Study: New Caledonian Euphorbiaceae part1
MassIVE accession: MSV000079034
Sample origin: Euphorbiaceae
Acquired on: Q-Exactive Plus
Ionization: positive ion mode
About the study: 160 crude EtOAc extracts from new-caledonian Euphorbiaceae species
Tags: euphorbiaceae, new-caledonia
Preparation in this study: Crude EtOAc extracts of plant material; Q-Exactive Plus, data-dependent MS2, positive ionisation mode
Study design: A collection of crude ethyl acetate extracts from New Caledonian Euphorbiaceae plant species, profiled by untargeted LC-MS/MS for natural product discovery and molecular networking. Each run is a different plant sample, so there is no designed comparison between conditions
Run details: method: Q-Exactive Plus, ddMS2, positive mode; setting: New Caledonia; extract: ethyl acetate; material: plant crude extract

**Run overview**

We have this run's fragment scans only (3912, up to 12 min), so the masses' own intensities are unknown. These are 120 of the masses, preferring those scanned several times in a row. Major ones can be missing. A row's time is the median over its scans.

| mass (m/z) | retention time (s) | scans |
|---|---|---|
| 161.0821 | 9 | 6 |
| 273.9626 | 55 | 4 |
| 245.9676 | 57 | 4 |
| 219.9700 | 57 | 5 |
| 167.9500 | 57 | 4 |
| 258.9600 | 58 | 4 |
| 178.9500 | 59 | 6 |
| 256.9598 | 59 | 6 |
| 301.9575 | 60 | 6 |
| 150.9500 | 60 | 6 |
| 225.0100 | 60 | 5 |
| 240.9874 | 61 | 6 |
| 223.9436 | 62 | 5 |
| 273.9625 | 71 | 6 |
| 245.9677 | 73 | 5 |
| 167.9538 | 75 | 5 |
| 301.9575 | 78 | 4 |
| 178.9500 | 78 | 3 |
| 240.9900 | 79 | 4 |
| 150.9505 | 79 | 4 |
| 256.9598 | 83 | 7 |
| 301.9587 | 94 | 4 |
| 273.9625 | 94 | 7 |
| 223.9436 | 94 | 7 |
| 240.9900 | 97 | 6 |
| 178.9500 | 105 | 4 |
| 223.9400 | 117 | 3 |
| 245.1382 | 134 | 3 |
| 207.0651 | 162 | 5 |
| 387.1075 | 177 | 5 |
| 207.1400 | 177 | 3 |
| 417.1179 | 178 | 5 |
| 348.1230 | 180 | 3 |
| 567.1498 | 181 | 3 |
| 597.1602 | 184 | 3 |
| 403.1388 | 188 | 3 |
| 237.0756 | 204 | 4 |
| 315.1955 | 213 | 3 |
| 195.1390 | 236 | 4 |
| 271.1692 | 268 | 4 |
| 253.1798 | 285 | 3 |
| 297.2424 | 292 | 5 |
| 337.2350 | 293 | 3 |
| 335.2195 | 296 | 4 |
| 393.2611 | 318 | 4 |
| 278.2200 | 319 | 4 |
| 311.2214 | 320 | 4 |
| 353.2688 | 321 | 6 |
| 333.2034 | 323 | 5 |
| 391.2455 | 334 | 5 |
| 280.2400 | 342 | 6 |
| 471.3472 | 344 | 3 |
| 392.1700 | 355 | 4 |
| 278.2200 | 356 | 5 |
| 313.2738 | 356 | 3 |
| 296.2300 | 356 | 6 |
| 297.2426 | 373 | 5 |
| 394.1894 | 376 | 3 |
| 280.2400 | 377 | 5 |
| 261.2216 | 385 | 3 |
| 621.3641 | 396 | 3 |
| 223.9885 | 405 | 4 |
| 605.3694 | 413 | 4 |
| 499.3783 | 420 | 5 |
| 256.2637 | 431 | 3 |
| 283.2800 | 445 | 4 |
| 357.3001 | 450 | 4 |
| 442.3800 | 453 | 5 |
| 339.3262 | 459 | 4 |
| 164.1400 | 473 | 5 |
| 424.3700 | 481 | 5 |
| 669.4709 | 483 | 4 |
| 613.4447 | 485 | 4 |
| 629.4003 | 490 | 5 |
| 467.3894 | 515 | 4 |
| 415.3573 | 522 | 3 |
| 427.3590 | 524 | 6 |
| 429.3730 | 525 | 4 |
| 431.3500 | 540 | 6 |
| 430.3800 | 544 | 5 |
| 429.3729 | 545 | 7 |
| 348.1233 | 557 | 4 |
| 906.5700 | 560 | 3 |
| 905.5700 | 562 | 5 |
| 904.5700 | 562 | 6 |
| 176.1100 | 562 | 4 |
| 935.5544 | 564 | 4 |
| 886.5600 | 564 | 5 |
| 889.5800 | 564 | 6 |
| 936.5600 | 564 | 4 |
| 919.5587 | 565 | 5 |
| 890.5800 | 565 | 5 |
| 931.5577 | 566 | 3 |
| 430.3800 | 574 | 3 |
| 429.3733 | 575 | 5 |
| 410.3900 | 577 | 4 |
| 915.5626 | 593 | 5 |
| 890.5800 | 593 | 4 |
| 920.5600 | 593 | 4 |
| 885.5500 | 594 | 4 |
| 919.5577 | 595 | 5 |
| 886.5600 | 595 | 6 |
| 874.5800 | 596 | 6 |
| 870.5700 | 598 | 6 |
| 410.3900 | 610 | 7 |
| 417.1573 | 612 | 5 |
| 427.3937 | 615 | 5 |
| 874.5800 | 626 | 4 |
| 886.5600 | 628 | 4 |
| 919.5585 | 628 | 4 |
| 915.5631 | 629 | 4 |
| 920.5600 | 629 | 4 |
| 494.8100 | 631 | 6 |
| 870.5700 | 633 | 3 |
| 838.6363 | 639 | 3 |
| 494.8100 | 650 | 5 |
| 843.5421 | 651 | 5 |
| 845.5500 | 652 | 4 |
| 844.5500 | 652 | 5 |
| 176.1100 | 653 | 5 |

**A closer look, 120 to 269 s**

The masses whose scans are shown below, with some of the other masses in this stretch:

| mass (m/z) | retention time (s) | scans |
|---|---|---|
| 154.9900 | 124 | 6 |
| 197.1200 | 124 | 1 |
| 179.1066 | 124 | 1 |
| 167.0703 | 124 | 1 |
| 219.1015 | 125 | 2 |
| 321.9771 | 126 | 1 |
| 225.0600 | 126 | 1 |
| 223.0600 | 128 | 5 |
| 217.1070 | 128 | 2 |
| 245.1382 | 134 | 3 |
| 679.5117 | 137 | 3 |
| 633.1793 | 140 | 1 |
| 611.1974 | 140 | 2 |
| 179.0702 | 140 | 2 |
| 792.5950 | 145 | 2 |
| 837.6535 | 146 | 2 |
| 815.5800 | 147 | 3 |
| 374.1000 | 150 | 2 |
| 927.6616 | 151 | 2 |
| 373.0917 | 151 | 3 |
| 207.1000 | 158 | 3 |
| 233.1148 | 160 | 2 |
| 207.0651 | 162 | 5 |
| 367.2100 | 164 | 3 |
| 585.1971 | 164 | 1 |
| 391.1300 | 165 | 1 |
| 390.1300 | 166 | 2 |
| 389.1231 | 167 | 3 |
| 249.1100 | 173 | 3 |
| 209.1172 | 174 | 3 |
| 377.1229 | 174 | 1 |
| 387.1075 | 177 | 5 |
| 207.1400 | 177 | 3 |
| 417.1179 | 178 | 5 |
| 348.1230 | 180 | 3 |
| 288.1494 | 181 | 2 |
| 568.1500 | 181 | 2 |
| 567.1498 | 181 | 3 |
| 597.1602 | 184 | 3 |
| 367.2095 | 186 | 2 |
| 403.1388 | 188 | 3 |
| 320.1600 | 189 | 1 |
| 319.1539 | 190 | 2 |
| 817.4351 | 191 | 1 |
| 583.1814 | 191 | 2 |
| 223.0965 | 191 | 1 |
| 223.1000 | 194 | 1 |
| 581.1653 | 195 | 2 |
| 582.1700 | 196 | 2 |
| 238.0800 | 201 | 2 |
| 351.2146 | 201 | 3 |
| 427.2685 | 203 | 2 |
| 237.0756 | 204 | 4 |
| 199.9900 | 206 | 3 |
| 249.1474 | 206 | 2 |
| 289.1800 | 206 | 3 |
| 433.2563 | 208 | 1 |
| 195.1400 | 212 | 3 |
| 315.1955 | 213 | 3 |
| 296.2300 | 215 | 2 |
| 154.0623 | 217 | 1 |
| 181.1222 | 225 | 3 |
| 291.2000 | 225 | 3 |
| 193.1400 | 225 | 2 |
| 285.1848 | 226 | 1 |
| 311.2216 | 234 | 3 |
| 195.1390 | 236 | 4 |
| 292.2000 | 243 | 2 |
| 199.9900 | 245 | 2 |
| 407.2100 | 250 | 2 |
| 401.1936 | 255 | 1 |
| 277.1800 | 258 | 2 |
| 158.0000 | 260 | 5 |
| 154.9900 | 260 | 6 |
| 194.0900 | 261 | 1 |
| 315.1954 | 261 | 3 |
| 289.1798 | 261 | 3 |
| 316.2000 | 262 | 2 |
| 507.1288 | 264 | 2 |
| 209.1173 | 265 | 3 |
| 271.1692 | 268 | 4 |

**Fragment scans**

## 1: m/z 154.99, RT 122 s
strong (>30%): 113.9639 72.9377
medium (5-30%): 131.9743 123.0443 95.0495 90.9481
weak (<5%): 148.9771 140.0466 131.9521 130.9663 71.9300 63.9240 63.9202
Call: Likely inorganic or metal-containing ion.

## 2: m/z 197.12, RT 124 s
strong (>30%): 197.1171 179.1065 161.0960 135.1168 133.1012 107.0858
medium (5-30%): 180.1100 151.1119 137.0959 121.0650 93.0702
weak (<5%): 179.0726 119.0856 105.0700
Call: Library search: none. No formula scored well.

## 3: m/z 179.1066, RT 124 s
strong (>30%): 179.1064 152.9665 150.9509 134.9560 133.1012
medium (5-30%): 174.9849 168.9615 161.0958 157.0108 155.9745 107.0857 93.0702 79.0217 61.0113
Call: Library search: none. No formula scored well. Low-mass fragments fit 107.0857 C8H11+, 93.0702 C7H9+.

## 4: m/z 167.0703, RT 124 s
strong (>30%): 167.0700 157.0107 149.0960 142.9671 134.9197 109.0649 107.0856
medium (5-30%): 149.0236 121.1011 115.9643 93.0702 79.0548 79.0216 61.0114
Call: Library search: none. No formula scored well. Low-mass fragments fit 109.0649 C7H9O+, 107.0856 C8H11+, 93.0702 C7H9+, 79.0548 C6H7+.

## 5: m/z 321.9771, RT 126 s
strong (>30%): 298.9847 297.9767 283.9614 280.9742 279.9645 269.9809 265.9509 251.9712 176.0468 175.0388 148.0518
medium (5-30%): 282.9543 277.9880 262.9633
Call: Likely inorganic or metal-containing ion.

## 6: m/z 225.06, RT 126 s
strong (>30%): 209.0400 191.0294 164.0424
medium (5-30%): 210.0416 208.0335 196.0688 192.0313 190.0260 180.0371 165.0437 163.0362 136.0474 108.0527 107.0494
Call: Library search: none. No formula scored well. Low-mass fragments fit 107.0494 C7H7O+.

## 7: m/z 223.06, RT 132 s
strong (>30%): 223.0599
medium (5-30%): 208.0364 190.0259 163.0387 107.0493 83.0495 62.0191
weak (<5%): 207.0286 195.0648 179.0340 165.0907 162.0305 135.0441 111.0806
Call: Tentative: Isofraxidin (C11H10O5, [M+H]+), COc1cc2ccc(=O)oc2c(OC)c1O, or a close isomer. Ambiguous: Fraxidin (COc1cc2ccc(=O)oc2c(O)c1OC) fits too.
Annotated peaks: m/z 223.0599 precursor; m/z 208.0364 C10H8O5+•; m/z 207.0286 C10H7O5+; m/z 195.0648 C10H11O4+; m/z 190.0259 C10H6O4+•; m/z 179.0340 C9H7O4+; m/z 163.0387 C9H7O3+; m/z 162.0305 C9H6O3+•; m/z 135.0441 C8H7O2+; m/z 107.0493 C7H7O+

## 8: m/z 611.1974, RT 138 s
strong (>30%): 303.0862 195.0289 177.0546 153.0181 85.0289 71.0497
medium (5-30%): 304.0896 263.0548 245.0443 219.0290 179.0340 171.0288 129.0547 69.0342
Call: [M+H]+ of Hesperidin (C28H34O15); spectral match. COc1ccc(C2CC(=O)c3c(O)cc(OC4OC(COC5OC(C)C(O)C(O)C5O)C(O)C(O)C4O)cc3O2)cc1O A positional isomer or stereoisomer could give the same spectrum.
Annotated peaks: m/z 303.0862 C16H15O6+; m/z 263.0548 C13H11O6+; m/z 245.0443 C13H9O5+; m/z 219.0290 C11H7O5+; m/z 195.0289 C9H7O5+; m/z 179.0340 C9H7O4+; m/z 177.0546 C10H9O3+; m/z 153.0181 C7H5O4+; m/z 129.0547 C6H9O3+; m/z 85.0289 C4H5O2+; m/z 71.0497 C4H7O+; m/z 69.0342 C4H5O+

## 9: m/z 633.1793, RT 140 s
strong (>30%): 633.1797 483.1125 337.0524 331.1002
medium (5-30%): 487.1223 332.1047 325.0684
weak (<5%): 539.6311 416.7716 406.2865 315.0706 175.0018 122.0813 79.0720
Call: Elutes with scan 8, and the two masses fit one molecule, C28H34O15, as [M+H]+ there and [M+Na]+ here. C28H34O15, seen as [M+Na]+. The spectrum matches Hesperidin, COc1ccc(C2CC(=O)c3c(O)cc(OC4OC(COC5OC(C)C(O)C(O)C5O)C(O)C(O)C4O)cc3O2)cc1O (MSI level 2). A positional isomer or stereoisomer could give the same spectrum.
Annotated peaks: m/z 633.1797 precursor; m/z 487.1223 C22H24NaO11+; m/z 337.0524 C13H14NaO9+; m/z 331.1002 C12H20NaO9+; m/z 325.0684 C16H14NaO6+

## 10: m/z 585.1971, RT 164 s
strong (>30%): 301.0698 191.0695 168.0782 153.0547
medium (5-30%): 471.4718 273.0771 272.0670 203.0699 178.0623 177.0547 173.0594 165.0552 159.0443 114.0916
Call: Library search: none. No formula scored well. Low-mass fragments fit 153.0547 C8H9O3+, 114.0916 C6H12NO+.

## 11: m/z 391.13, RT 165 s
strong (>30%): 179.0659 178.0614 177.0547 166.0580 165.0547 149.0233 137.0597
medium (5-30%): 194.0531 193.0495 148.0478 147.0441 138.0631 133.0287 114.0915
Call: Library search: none. No formula scored well. Low-mass fragments fit 114.0915 C6H12NO+.

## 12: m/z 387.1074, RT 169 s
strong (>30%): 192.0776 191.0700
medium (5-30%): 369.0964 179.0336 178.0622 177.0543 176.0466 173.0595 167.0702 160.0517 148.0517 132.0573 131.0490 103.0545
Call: Tentative: Moluccanin (C20H18O8, [M+H]+), OCC1Oc2cc3ccc(=O)oc3cc2OC1c1cc(OC)c(O)c(OC)c1, or a close isomer.
Annotated peaks: m/z 369.0964 C20H17O7+; m/z 192.0776 C11H12O3+•; m/z 191.0700 C11H11O3+; m/z 179.0336 C9H7O4+; m/z 178.0622 C10H10O3+•; m/z 177.0543 C10H9O3+; m/z 176.0466 C10H8O3+•; m/z 173.0595 C11H9O2+; m/z 167.0702 C9H11O3+; m/z 131.0490 C9H7O+; m/z 103.0545 C8H7+

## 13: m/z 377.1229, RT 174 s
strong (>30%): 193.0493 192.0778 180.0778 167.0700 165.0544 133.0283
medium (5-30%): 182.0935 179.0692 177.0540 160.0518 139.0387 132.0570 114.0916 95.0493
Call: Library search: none. No formula scored well. Low-mass fragments fit 114.0916 C6H12NO+, 95.0493 C6H7O+.

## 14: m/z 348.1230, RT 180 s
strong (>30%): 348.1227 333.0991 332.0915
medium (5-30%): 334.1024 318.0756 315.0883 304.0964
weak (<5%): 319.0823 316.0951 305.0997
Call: [M]+ of Chelerythrine (C21H18NO4); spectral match. COc1ccc2c(c[n+](C)c3c4cc5c(cc4ccc23)OCO5)c1OC.
Annotated peaks: m/z 348.1227 precursor; m/z 333.0991 C20H15NO4+•; m/z 332.0915 C20H14NO4+; m/z 318.0756 C19H12NO4+; m/z 304.0964 C19H14NO3+

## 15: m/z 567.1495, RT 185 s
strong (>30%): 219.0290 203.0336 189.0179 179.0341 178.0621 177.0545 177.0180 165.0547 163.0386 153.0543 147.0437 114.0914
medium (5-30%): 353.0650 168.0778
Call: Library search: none. No formula scored well. Low-mass fragments fit 114.0914 C6H12NO+.

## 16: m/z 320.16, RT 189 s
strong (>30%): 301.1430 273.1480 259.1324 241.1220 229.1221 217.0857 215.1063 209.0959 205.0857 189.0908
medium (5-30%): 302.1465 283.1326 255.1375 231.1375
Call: Likely metal adduct ion.

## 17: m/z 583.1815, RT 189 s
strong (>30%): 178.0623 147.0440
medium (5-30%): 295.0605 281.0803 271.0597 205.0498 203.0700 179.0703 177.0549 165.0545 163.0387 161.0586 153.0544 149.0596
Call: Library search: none. No formula scored well.

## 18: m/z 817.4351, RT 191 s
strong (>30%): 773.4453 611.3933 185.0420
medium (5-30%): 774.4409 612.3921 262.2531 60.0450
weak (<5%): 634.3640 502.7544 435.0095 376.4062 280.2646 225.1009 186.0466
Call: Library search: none. No formula scored well. Low-mass fragments fit 60.0450 C2H6NO+.

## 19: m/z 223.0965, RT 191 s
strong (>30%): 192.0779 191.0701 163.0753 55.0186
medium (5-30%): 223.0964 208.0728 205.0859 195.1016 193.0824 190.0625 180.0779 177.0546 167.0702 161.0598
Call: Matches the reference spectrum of 3,4,5-trimethoxycinnamic aldehyde. Formula C12H14O4, ion [M+H]+, structure O(C)c1c(OC)cc(C=CC=O)cc1OC.
Annotated peaks: m/z 223.0964 precursor; m/z 205.0859 C12H13O3+; m/z 195.1016 C11H15O3+; m/z 192.0779 C11H12O3+•; m/z 191.0701 C11H11O3+; m/z 190.0625 C11H10O3+•; m/z 180.0779 C10H12O3+•; m/z 177.0546 C10H9O3+ feruloyl acylium; m/z 167.0702 C9H11O3+; m/z 163.0753 C10H11O2+; m/z 161.0598 C10H9O2+; m/z 55.0186 C3H3O+

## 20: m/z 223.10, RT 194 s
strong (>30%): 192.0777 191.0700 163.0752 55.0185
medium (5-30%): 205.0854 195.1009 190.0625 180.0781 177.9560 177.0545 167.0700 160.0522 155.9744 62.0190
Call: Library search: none. No formula scored well.

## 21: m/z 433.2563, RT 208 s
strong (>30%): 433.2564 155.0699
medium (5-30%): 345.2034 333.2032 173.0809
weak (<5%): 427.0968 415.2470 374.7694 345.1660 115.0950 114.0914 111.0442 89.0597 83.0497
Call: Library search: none. No formula scored well. Low-mass fragments fit 114.0914 C6H12NO+, 111.0442 C6H7O2+, 89.0597 C4H9O2+, 83.0497 C5H7O+.

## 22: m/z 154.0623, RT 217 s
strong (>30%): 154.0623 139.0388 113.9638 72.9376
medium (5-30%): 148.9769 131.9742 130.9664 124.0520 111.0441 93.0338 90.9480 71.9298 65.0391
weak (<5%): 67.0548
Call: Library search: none. No formula scored well. Low-mass fragments fit 111.0441 C6H7O2+, 93.0338 C6H5O+, 65.0391 C5H5+.

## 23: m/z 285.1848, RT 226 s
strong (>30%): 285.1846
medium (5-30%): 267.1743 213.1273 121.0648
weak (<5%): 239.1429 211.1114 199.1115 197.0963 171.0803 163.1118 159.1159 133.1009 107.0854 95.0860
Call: [M+H]+ of C19H24O2. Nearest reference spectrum Androsta-1,4-Dien-3,17-Dione, CC12C=CC(=O)C=C1CCC1C2CCC2(C)C(=O)CCC12; the fit is partial, so an isomer is as likely.
Annotated peaks: m/z 285.1846 precursor; m/z 267.1743 C19H23O+; m/z 171.0803 C12H11O+; m/z 121.0648 C8H9O+; m/z 107.0854 C8H11+; m/z 95.0860 C7H11+

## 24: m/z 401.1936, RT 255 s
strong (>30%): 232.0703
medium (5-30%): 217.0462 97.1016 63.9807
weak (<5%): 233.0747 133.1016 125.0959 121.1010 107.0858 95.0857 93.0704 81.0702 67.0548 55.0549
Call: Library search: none. No formula scored well. Low-mass fragments fit 97.1016 C7H13+.

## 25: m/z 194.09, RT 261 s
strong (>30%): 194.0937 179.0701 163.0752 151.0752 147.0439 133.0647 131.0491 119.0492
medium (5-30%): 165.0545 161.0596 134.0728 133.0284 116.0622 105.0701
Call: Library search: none. No formula scored well.

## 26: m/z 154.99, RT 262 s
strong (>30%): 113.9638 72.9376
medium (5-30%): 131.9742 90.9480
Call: Likely inorganic or metal-containing ion.

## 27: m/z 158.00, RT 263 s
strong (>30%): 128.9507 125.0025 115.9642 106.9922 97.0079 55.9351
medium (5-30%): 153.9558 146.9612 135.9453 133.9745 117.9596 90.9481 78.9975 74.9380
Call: Likely inorganic or metal-containing ion.

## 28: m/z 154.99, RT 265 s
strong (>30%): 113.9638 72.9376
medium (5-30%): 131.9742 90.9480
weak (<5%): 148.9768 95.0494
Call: Likely inorganic or metal-containing ion.

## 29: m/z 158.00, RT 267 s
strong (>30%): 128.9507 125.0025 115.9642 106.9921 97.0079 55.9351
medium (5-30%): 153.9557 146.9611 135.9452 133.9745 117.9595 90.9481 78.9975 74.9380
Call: Likely inorganic or metal-containing ion.

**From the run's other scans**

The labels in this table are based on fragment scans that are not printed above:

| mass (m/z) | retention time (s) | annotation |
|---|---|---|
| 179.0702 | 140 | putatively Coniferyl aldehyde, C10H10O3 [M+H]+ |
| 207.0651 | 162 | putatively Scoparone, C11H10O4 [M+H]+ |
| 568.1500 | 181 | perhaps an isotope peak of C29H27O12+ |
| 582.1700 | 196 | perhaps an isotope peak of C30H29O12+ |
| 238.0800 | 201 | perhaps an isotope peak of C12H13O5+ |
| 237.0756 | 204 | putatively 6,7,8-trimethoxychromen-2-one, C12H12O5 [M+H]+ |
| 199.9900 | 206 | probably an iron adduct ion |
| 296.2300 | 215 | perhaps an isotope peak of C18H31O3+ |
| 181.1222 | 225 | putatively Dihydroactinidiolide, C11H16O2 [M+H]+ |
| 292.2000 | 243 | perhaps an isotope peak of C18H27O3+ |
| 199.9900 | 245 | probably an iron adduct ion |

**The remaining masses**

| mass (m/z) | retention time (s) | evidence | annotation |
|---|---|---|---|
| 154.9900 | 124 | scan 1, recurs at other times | probably an inorganic or metal-containing ion (perhaps background, or a peak's tail) |
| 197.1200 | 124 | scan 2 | unassigned |
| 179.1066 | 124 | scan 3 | unassigned |
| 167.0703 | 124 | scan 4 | unassigned |
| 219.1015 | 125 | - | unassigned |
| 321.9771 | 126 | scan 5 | probably an inorganic or metal-containing ion |
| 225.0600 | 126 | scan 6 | unassigned |
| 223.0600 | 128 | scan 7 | tentatively Isofraxidin or an isomer, C11H10O5 [M+H]+ |
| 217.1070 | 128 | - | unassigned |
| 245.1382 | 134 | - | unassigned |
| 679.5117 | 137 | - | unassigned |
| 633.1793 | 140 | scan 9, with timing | probably [M+Na]+ of the molecule that gives 611.1974 (putatively Hesperidin or an isomer) |
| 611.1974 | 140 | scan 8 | putatively Hesperidin or an isomer, C28H34O15 [M+H]+ |
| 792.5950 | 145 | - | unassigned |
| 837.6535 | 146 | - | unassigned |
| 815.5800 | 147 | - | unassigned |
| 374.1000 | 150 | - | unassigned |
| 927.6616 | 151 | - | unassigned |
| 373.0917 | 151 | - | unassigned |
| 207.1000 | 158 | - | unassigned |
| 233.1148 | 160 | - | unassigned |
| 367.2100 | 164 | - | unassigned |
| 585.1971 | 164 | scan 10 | unassigned |
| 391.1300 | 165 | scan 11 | unassigned |
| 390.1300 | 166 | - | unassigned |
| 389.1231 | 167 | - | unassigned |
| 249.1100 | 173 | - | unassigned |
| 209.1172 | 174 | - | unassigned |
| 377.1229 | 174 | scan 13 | unassigned |
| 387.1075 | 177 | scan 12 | tentatively Moluccanin or an isomer, C20H18O8 [M+H]+ |
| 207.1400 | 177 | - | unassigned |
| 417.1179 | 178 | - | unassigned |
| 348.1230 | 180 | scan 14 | putatively Chelerythrine, C21H18NO4 [M]+ |
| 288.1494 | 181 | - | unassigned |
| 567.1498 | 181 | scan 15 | unassigned |
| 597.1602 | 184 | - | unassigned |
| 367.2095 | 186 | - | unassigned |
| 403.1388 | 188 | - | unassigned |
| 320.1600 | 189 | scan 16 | probably a metal adduct ion |
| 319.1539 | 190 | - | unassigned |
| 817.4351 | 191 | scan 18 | unassigned |
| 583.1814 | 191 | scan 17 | unassigned |
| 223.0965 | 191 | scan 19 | putatively 3,4,5-trimethoxycinnamic aldehyde, C12H14O4 [M+H]+ |
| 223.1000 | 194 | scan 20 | unassigned |
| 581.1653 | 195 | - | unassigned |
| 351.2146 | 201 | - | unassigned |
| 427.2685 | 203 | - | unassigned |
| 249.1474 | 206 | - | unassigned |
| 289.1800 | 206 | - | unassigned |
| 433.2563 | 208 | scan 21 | unassigned |
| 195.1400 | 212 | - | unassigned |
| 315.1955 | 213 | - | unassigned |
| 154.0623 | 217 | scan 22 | unassigned |
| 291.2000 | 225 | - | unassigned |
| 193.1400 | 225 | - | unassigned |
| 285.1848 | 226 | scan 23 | tentatively Androsta-1,4-Dien-3,17-Dione or an isomer, C19H24O2 [M+H]+ |
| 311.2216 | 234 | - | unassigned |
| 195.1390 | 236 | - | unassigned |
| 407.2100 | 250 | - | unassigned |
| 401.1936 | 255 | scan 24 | unassigned |
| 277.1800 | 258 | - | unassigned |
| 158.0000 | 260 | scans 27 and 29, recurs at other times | probably an inorganic or metal-containing ion (perhaps background, or a peak's tail) |
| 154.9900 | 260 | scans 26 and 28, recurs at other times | probably an inorganic or metal-containing ion (perhaps background, or a peak's tail) |
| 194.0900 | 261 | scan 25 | unassigned |
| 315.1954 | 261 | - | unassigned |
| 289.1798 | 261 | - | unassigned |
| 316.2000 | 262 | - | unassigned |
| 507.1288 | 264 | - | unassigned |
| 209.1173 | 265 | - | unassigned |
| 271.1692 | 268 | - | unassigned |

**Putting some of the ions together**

- At 140 s, 2 masses probably come from one molecule, putatively Hesperidin or an isomer (C28H34O15): 611.1974 [M+H]+ and 633.1793 [M+Na]+.